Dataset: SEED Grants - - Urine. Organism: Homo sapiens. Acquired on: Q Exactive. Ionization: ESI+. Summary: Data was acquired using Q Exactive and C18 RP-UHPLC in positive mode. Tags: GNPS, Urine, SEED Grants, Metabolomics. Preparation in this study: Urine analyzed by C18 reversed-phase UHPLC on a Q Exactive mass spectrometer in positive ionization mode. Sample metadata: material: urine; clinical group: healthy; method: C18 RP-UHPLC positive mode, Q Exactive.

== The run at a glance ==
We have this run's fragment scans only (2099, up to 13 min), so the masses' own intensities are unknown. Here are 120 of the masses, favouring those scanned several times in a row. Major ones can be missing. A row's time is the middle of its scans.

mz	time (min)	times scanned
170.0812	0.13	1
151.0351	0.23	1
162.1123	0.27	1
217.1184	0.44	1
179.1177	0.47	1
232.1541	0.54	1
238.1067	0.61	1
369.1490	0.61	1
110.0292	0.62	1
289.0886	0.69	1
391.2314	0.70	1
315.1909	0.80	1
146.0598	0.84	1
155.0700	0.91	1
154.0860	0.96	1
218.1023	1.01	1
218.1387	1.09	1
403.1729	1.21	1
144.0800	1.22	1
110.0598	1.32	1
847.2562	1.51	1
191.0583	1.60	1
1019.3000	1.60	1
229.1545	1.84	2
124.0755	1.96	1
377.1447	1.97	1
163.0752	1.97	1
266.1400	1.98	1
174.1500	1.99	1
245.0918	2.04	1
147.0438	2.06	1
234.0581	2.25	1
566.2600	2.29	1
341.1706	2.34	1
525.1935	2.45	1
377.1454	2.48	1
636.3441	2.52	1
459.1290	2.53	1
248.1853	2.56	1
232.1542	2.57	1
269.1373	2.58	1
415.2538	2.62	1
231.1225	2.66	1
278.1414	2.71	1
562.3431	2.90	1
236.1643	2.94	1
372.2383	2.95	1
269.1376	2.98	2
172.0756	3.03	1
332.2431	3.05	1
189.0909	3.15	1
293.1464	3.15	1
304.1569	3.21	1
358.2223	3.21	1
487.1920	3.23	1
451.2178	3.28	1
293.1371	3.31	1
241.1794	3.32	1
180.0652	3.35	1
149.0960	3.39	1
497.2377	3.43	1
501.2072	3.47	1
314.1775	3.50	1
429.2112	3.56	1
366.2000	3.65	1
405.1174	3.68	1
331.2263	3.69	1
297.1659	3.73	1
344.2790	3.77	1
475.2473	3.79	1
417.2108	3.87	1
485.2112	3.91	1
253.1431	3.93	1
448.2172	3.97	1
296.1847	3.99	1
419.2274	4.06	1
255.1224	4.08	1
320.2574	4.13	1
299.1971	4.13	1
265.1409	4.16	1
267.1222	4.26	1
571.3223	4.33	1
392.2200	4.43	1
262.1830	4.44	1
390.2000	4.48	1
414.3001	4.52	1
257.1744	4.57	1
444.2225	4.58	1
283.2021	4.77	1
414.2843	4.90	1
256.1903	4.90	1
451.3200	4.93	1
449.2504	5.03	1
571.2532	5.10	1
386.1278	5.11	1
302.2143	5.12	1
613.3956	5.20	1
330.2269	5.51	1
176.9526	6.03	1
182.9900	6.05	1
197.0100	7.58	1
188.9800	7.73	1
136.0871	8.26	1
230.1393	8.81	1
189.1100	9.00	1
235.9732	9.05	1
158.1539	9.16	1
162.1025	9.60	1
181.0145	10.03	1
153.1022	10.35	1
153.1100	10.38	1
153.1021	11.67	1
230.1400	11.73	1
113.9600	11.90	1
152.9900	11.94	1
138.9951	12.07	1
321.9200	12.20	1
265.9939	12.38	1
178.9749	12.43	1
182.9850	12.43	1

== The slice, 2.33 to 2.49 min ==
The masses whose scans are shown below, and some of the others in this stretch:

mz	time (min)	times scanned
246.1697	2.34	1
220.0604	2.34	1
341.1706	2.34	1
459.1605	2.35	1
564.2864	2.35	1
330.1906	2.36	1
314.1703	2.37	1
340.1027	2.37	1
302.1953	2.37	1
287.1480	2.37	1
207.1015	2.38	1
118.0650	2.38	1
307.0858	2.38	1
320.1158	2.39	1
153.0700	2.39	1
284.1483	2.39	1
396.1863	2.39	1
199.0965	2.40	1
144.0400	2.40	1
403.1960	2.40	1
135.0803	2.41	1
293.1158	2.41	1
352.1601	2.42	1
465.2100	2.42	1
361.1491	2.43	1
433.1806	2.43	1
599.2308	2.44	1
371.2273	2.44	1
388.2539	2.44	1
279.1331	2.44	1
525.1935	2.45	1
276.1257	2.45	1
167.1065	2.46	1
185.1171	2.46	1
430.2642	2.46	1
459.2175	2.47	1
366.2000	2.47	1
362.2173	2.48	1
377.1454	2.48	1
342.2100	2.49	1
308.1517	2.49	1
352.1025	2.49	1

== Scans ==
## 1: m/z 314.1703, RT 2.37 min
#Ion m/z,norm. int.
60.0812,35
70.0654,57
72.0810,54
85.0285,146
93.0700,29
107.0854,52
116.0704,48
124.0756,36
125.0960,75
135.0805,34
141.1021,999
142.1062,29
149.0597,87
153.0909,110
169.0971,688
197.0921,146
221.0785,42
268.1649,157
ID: Fragment formulas: 268.1649 C13H22N3O3+, 169.0971 C8H13N2O2+, 141.1021 C7H13N2O+, 85.0285 C4H5O2+. Ion C14H24N3O5+, likely [M+H]+ of C14H23N3O5; structure open. (p = 0.73) Class: Carboxylic acids and derivatives.

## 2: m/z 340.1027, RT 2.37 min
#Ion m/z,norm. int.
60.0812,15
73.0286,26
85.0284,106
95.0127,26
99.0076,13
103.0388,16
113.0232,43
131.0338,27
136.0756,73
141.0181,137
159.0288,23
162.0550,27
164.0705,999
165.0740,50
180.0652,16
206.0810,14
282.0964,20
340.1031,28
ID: Mass differences fit C6H8O6 to 164.0705. Assigned ions: 164.0705 C9H10NO2+, 141.0181 C6H5O4+, 85.0284 C4H5O2+. Ion C15H18NO8+, likely [M+H]+ of C15H17NO8; structure open. (p = 0.76). Class: Organooxygen compounds.
Candidates for C15H17NO8 [M+H]+, with the chance of each: C=CC(=O)Nc1ccc(OC2OC(C(=O)O)C(O)C(O)C2O)cc1, p=0.05; 6-Hydroxy-5-methoxyindole glucuronide, COc1cc2cc[nH]c2cc1OC1OC(C(=O)O)C(O)C(O)C1O, p=0.05; 5-Hydroxy-6-methoxyindole glucuronide, COc1cc2[nH]ccc2cc1OC1OC(C(=O)O)C(O)C(O)C1O, p=0.04; not listed, p=0.86

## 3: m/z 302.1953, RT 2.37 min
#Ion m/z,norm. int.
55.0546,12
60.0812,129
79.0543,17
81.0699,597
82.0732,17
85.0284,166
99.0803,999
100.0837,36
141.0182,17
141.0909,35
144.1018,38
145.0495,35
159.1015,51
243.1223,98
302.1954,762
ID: Peaks explained: 243.1223 C12H19O5+, 159.1015 C8H15O3+, 99.0803 C6H11O+, 85.0284 C4H5O2+, 81.0699 C6H9+, 60.0812 C3H10N+. Ion C15H28NO5+, likely [M+H]+ of C15H27NO5; structure open. (p = 0.94).
Candidates for C15H27NO5 [M+H]+, with the chance of each: CC1CCCC(CC(=O)OC(CC(=O)[O-])C[N+](C)(C)C)O1 (in silico), p=0.12; CCC1CCC(CC(=O)OC(CC(=O)[O-])C[N+](C)(C)C)O1 (in silico), p=0.03; not listed, p=0.85

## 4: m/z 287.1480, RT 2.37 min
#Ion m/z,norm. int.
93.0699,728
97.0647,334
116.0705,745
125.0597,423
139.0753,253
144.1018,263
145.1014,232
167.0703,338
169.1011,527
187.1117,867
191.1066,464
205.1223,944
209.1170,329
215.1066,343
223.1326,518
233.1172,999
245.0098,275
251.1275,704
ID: Mass differences fit 2 H2O to 251.1275, 3 H2O to 233.1172, CH2O2 + H2O to 223.1326. By mass alone: 169.1011 C13H13+, 125.0597 C7H9O2+, 116.0705 C5H10NO2+, 97.0647 C6H9O+, 93.0699 C7H9+. Formula: undetermined. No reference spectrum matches.

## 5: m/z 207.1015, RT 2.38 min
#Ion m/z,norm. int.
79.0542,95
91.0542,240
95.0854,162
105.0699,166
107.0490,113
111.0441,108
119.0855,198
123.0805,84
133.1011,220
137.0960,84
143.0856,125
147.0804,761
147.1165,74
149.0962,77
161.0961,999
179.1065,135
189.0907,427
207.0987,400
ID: Peaks explained: 189.0907 C12H13O2+, 161.0961 C11H13O+, 147.0804 C10H11O+. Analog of Terrecyclic Acid (C=C1C(=O)CC2C3CCC(C(=O)O)C12CC3(C)C); mass difference -42.0470, -C3H6. (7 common, 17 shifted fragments) So [M+H]+ of C12H14O3. The formula is firmer than the structure.

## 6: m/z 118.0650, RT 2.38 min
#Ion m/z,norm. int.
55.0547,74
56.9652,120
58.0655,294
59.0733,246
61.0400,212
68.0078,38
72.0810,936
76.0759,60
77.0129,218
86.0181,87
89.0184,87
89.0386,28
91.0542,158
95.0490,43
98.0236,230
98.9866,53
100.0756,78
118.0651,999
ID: Mass differences fit HCN to 91.0542. Best ion formula, uncertain: C8H8N+.

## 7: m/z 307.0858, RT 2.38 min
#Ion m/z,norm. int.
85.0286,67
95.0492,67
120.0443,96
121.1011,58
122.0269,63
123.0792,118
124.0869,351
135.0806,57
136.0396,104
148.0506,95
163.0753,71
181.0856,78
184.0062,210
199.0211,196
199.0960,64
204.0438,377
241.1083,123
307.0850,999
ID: Ion C13H15N4O3S+, likely [M+H]+ of C13H14N4O3S; structure open. (p = 0.85). Class: Benzene and substituted derivatives. A better scan would help confirm this.
Candidates for C13H14N4O3S [M+H]+, with the chance of each: Cc1cc(C)nc(NS(=O)(=O)c2ccc(NC=O)cc2)n1, p=0.32; formylsulfamethin, Cc1cc(NS(=O)(=O)c2ccc(NC=O)cc2)nc(C)n1, p=0.18; C=Nc1ccc(S(=O)(=O)Nc2nc(C)cc(C)n2)cc1O (in silico), p=0.03; not listed, p=0.47

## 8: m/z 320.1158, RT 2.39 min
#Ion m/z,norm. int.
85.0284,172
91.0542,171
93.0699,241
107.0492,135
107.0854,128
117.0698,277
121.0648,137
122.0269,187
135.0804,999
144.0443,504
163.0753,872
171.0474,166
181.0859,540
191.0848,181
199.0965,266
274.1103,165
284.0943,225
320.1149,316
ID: Fragment formulas: 163.0753 C10H11O2+, 135.0804 C9H11O+. Ion C13H22NO6S+, likely [M+H]+ of C13H21NO6S; structure open. (p = 0.95) Class: Carboxylic acids and derivatives.

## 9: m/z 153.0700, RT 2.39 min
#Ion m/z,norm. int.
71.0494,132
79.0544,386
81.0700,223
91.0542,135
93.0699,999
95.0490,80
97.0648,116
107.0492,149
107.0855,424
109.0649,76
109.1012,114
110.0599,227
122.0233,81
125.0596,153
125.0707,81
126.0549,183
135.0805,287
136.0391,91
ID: Formula: undetermined. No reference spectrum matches.

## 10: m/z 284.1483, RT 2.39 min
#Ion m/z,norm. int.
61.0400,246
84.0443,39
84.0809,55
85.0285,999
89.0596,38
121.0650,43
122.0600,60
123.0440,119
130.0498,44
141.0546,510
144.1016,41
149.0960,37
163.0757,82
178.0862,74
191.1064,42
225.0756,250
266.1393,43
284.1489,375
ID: Mass differences fit C3H9N to 225.0756. Best ion formula, uncertain: C14H22NO5+. The call may need more than this one scan. (p = 0.66)

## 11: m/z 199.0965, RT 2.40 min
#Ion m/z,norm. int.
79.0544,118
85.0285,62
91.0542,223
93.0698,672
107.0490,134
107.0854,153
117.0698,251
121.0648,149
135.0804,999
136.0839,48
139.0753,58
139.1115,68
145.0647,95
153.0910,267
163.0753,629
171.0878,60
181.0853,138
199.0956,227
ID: Peaks explained: 135.0804 C9H11O+, 93.0698 C7H9+. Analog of Alyxialactone (CC1C(O)CC2C(CO)C(=O)OCC12); mass difference -2.0157, -H2. 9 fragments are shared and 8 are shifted. That gives C10H14O4 ([M+H]+). Treat the relationship as a lead only.

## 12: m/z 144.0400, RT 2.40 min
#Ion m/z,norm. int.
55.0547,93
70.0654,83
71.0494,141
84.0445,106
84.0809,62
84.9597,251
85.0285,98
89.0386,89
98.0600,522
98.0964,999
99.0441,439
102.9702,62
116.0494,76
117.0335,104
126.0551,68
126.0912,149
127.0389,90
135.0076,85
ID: By mass alone: 127.0389 C6H7O3+, 99.0441 C5H7O2+, 89.0386 C7H5+, 85.0285 C4H5O2+, 71.0494 C4H7O+. Formula: undetermined. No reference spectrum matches.

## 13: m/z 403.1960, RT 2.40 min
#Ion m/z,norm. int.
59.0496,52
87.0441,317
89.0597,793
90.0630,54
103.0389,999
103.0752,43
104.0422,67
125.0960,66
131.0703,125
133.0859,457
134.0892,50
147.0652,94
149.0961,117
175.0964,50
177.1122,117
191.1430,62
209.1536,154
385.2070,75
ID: Assigned product ions: 133.0859 C6H13O3+, 103.0389 C4H7O3+, 89.0597 C4H9O2+. Best ion formula, uncertain: C19H31O9+. (p = 0.59).
Candidates for C19H30O9 [M+H]+, with the chance of each: 2,4-bis[2-[2-(2-hydroxyethoxy)ethoxy]ethoxy]benzaldehyde, O=Cc1ccc(OCCOCCOCCO)cc1OCCOCCOCCO, p=0.10; not listed, p=0.90

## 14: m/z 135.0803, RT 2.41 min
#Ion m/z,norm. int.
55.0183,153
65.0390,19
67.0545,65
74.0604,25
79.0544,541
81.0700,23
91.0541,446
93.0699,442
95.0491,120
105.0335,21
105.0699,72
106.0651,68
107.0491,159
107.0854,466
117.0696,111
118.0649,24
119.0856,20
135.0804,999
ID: Assigned product ions: 107.0854 C8H11+, 107.0491 C7H7O+, 93.0699 C7H9+, 91.0541 C7H7+, 79.0544 C6H7+, 55.0183 C3H3O+. Composition C9H11O+; not identified further. (p = 1.00)

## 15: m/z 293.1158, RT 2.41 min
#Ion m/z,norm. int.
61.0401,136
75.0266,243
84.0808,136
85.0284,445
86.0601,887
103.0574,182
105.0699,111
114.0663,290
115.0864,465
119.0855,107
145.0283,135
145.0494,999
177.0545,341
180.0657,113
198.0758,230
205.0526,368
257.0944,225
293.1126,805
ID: Mass differences fit 2 H2O to 257.0944. Formula candidates: C11H21N2O5S+, score 0.89. If right, neutral C11H20N2O5S, [M+H]+. Under C11H21N2O5S+: assigned ions: 145.0494 C6H9O4+, 86.0601 C4H8NO+. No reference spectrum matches.

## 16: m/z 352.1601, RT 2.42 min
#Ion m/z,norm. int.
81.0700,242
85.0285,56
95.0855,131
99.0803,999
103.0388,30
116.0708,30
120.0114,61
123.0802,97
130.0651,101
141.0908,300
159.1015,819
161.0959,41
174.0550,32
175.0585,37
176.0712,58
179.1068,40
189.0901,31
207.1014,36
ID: Assigned ions: 159.1015 C8H15O3+, 99.0803 C6H11O+. Ion C14H26NO9+, likely [M+NH4]+ of C14H22O9; structure open. (p = 0.97)

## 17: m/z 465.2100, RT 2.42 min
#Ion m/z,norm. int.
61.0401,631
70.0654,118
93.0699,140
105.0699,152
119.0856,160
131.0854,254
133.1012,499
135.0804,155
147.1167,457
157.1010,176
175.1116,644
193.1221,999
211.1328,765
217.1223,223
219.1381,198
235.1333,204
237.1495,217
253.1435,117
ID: By mass alone: 157.1010 C12H13+, 147.1167 C11H15+, 133.1012 C10H13+, 131.0854 C10H11+, 119.0856 C9H11+. Formula: undetermined. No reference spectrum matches.

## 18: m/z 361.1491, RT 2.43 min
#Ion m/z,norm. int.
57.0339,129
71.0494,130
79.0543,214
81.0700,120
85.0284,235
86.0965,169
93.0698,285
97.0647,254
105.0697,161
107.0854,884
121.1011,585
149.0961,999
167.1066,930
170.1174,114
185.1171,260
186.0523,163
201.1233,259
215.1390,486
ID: Mass differences fit C6H8O6 to 185.1171. By mass alone: 149.0961 C10H13O+, 121.1011 C9H13+, 107.0854 C8H11+, 97.0647 C6H9O+, 93.0698 C7H9+. Formula: undetermined. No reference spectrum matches.

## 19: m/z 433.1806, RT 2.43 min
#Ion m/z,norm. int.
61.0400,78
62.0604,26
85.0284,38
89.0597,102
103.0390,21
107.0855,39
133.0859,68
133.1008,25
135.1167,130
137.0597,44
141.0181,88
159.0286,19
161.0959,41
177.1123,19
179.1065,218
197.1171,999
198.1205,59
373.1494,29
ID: By mass alone: 135.1167 C10H15+, 133.0859 C6H13O3+, 89.0597 C4H9O2+. Formula candidates: C18H29N2O10+, score 0.49. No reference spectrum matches.

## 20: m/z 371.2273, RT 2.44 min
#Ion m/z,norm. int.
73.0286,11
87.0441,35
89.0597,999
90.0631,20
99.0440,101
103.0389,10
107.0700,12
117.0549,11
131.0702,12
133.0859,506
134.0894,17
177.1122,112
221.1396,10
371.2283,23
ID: Assigned product ions: 177.1122 C8H17O4+, 133.0859 C6H13O3+, 99.0440 C5H7O2+, 89.0597 C4H9O2+. C16H34O9, seen as [M+H]+; assigned to Octaethylene glycol, OCCOCCOCCOCCOCCOCCOCCOCCO. (p = 0.92). Class: Organooxygen compounds.
Candidates for C16H34O9 [M+H]+, with the chance of each: Octaethylene glycol, OCCOCCOCCOCCOCCOCCOCCOCCO, p=0.92; not listed, p=0.08

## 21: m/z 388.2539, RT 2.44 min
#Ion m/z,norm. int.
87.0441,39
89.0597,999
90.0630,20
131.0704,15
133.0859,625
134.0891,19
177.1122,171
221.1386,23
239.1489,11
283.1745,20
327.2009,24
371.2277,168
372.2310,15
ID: Elutes with scan 20, and together they fit one molecule, C16H34O9, as [M+H]+ there and [M+NH4]+ here. Fragment formulas: 133.0859 C6H13O3+, 89.0597 C4H9O2+. C16H34O9, seen as [M+NH4]+; assigned to Octaethylene glycol, OCCOCCOCCOCCOCCOCCOCCOCCO. (p = 0.90). Class: Organooxygen compounds.
Candidates for C16H34O9 [M+NH4]+, with the chance of each: Octaethylene glycol, OCCOCCOCCOCCOCCOCCOCCOCCO, p=0.90; not listed, p=0.10

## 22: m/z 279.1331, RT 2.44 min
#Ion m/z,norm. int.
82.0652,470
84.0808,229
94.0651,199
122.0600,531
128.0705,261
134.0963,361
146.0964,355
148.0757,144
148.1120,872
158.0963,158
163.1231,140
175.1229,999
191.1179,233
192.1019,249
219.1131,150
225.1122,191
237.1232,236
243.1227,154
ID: Mass differences fit C2H2O to 237.1232, C2H4O2 to 219.1131. Best ion formula, uncertain: C14H19N2O4+. (p = 0.52)

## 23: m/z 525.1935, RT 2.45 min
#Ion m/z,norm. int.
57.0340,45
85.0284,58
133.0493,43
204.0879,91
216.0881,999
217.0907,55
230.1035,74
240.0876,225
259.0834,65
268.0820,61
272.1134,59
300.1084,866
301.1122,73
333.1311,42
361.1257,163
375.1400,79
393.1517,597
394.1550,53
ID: Mass differences fit C5H8O4 to 393.1517. Assigned ions: 216.0881 C10H10N5O+, 204.0879 C9H10N5O+. Tentatively COC(=O)NC(C(=O)OC)C(O)Cc1c(C)nc2n(C)c3c(ncn3C3OC(CO)C(O)C3O)c(=O)n12 (C21H28N6O10, [M+H]+). (p = 0.59). Class: Purine nucleosides.
Candidates for C21H28N6O10 [M+H]+, with the chance of each: COC(=O)NC(C(=O)OC)C(O)Cc1c(C)nc2n(C)c3c(ncn3C3OC(CO)C(O)C3O)c(=O)n12, p=0.59; not listed, p=0.41

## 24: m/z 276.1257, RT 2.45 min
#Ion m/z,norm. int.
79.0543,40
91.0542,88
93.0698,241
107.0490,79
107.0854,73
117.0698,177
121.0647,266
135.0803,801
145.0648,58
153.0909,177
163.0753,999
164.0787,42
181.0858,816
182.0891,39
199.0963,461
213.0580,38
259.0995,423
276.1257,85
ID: Assigned product ions: 181.0858 C10H13O3+, 163.0753 C10H11O2+, 135.0803 C9H11O+. Composition C12H22NO4S+; not identified further. (p = 0.99)

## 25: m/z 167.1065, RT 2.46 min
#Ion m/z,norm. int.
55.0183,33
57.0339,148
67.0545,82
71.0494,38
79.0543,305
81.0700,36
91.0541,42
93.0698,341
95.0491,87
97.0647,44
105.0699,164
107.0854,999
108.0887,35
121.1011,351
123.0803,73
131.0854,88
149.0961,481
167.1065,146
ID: Peaks explained: 149.0961 C10H13O+, 121.1011 C9H13+, 107.0854 C8H11+, 105.0699 C8H9+, 93.0698 C7H9+, 79.0543 C6H7+. Composition C10H15O2+; not identified further. (p = 1.00)

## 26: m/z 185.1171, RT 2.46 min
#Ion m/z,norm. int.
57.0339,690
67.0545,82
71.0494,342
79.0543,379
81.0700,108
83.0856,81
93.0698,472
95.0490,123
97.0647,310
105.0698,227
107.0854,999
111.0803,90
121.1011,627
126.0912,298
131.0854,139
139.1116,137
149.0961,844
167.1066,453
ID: Mass differences fit H2O to 167.1066, 2 H2O to 149.0961, 3 H2O to 131.0854, CH2O2 + H2O to 121.1011. Assigned product ions: 149.0961 C10H13O+, 121.1011 C9H13+, 107.0854 C8H11+, 57.0339 C3H5O+. Ion C10H17O3+, likely [M+H]+ of C10H16O3; structure open. (p = 0.81)

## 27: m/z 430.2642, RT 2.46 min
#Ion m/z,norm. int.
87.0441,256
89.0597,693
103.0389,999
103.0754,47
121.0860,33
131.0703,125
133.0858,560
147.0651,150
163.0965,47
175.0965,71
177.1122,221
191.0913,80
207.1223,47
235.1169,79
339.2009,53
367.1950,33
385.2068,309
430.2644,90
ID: Assigned product ions: 133.0858 C6H13O3+, 103.0389 C4H7O3+, 89.0597 C4H9O2+. Ion C18H40NO10+, likely [M+NH4]+ of C18H36O10; structure open. (p = 0.94).
Candidates for C18H36O10 [M+NH4]+, with the chance of each: CCOC(=O)COCCOCCOCCOCCOCCOCCOCCO, p=0.35; COC(=O)CCOCCOCCOCCOCCOCCOCCOCCO, p=0.13; not listed, p=0.52

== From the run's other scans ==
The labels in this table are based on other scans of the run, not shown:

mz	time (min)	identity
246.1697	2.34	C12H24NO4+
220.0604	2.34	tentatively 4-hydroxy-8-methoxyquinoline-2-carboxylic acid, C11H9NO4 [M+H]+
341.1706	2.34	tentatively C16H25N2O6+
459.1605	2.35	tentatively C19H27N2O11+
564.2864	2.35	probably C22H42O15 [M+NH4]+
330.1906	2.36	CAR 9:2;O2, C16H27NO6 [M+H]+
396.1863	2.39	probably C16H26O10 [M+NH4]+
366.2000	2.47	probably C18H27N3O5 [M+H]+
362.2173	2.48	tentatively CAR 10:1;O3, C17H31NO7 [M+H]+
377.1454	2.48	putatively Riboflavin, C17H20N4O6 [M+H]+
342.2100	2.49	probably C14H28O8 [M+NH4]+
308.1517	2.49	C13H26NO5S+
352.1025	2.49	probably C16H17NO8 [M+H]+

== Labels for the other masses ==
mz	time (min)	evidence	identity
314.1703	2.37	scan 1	probably C14H23N3O5 [M+H]+
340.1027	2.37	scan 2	probably C15H17NO8 [M+H]+
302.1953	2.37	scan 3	probably C15H27NO5 [M+H]+
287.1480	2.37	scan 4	unassigned
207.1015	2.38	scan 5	probably C12H14O3 [M+H]+
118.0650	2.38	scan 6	tentatively C8H8N+
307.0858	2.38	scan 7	probably C13H14N4O3S [M+H]+
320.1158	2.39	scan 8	probably C13H21NO6S [M+H]+
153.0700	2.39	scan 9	unassigned
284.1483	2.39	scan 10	tentatively C14H22NO5+
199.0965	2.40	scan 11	probably C10H14O4 [M+H]+
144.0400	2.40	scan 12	unassigned
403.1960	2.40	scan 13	tentatively C19H31O9+
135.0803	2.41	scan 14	C9H11O+
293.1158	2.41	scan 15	unassigned
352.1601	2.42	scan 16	probably C14H22O9 [M+NH4]+
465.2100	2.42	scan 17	unassigned
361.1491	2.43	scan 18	unassigned
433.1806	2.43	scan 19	unassigned
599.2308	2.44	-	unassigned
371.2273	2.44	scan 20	Octaethylene glycol, C16H34O9 [M+H]+, usually a lab contaminant
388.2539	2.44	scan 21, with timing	probably [M+NH4]+ of the molecule that gives 371.2273 (Octaethylene glycol), usually a lab contaminant
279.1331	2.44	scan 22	tentatively C14H19N2O4+
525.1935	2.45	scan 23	tentatively COC(=O)NC(C(=O)OC)C(O)Cc1c(C)nc2n(C)c3c(ncn3C3OC(CO)C(O)C3O)c(=O)n12, C21H28N6O10 [M+H]+
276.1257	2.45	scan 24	C12H22NO4S+
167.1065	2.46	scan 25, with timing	probably [M+H-H2O]+ of the molecule that gives 185.1171 (C10H16O3)
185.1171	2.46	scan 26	probably C10H16O3 [M+H]+
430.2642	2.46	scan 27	probably C18H36O10 [M+NH4]+
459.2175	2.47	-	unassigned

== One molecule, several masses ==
- At 2.44 min, 2 masses probably come from one molecule, Octaethylene glycol (C16H34O9), usually a lab contaminant: 371.2273 [M+H]+ and 388.2539 [M+NH4]+.
- At 2.46 min, 2 masses probably come from one molecule, C10H16O3: 185.1171 [M+H]+ and 167.1065 [M+H-H2O]+.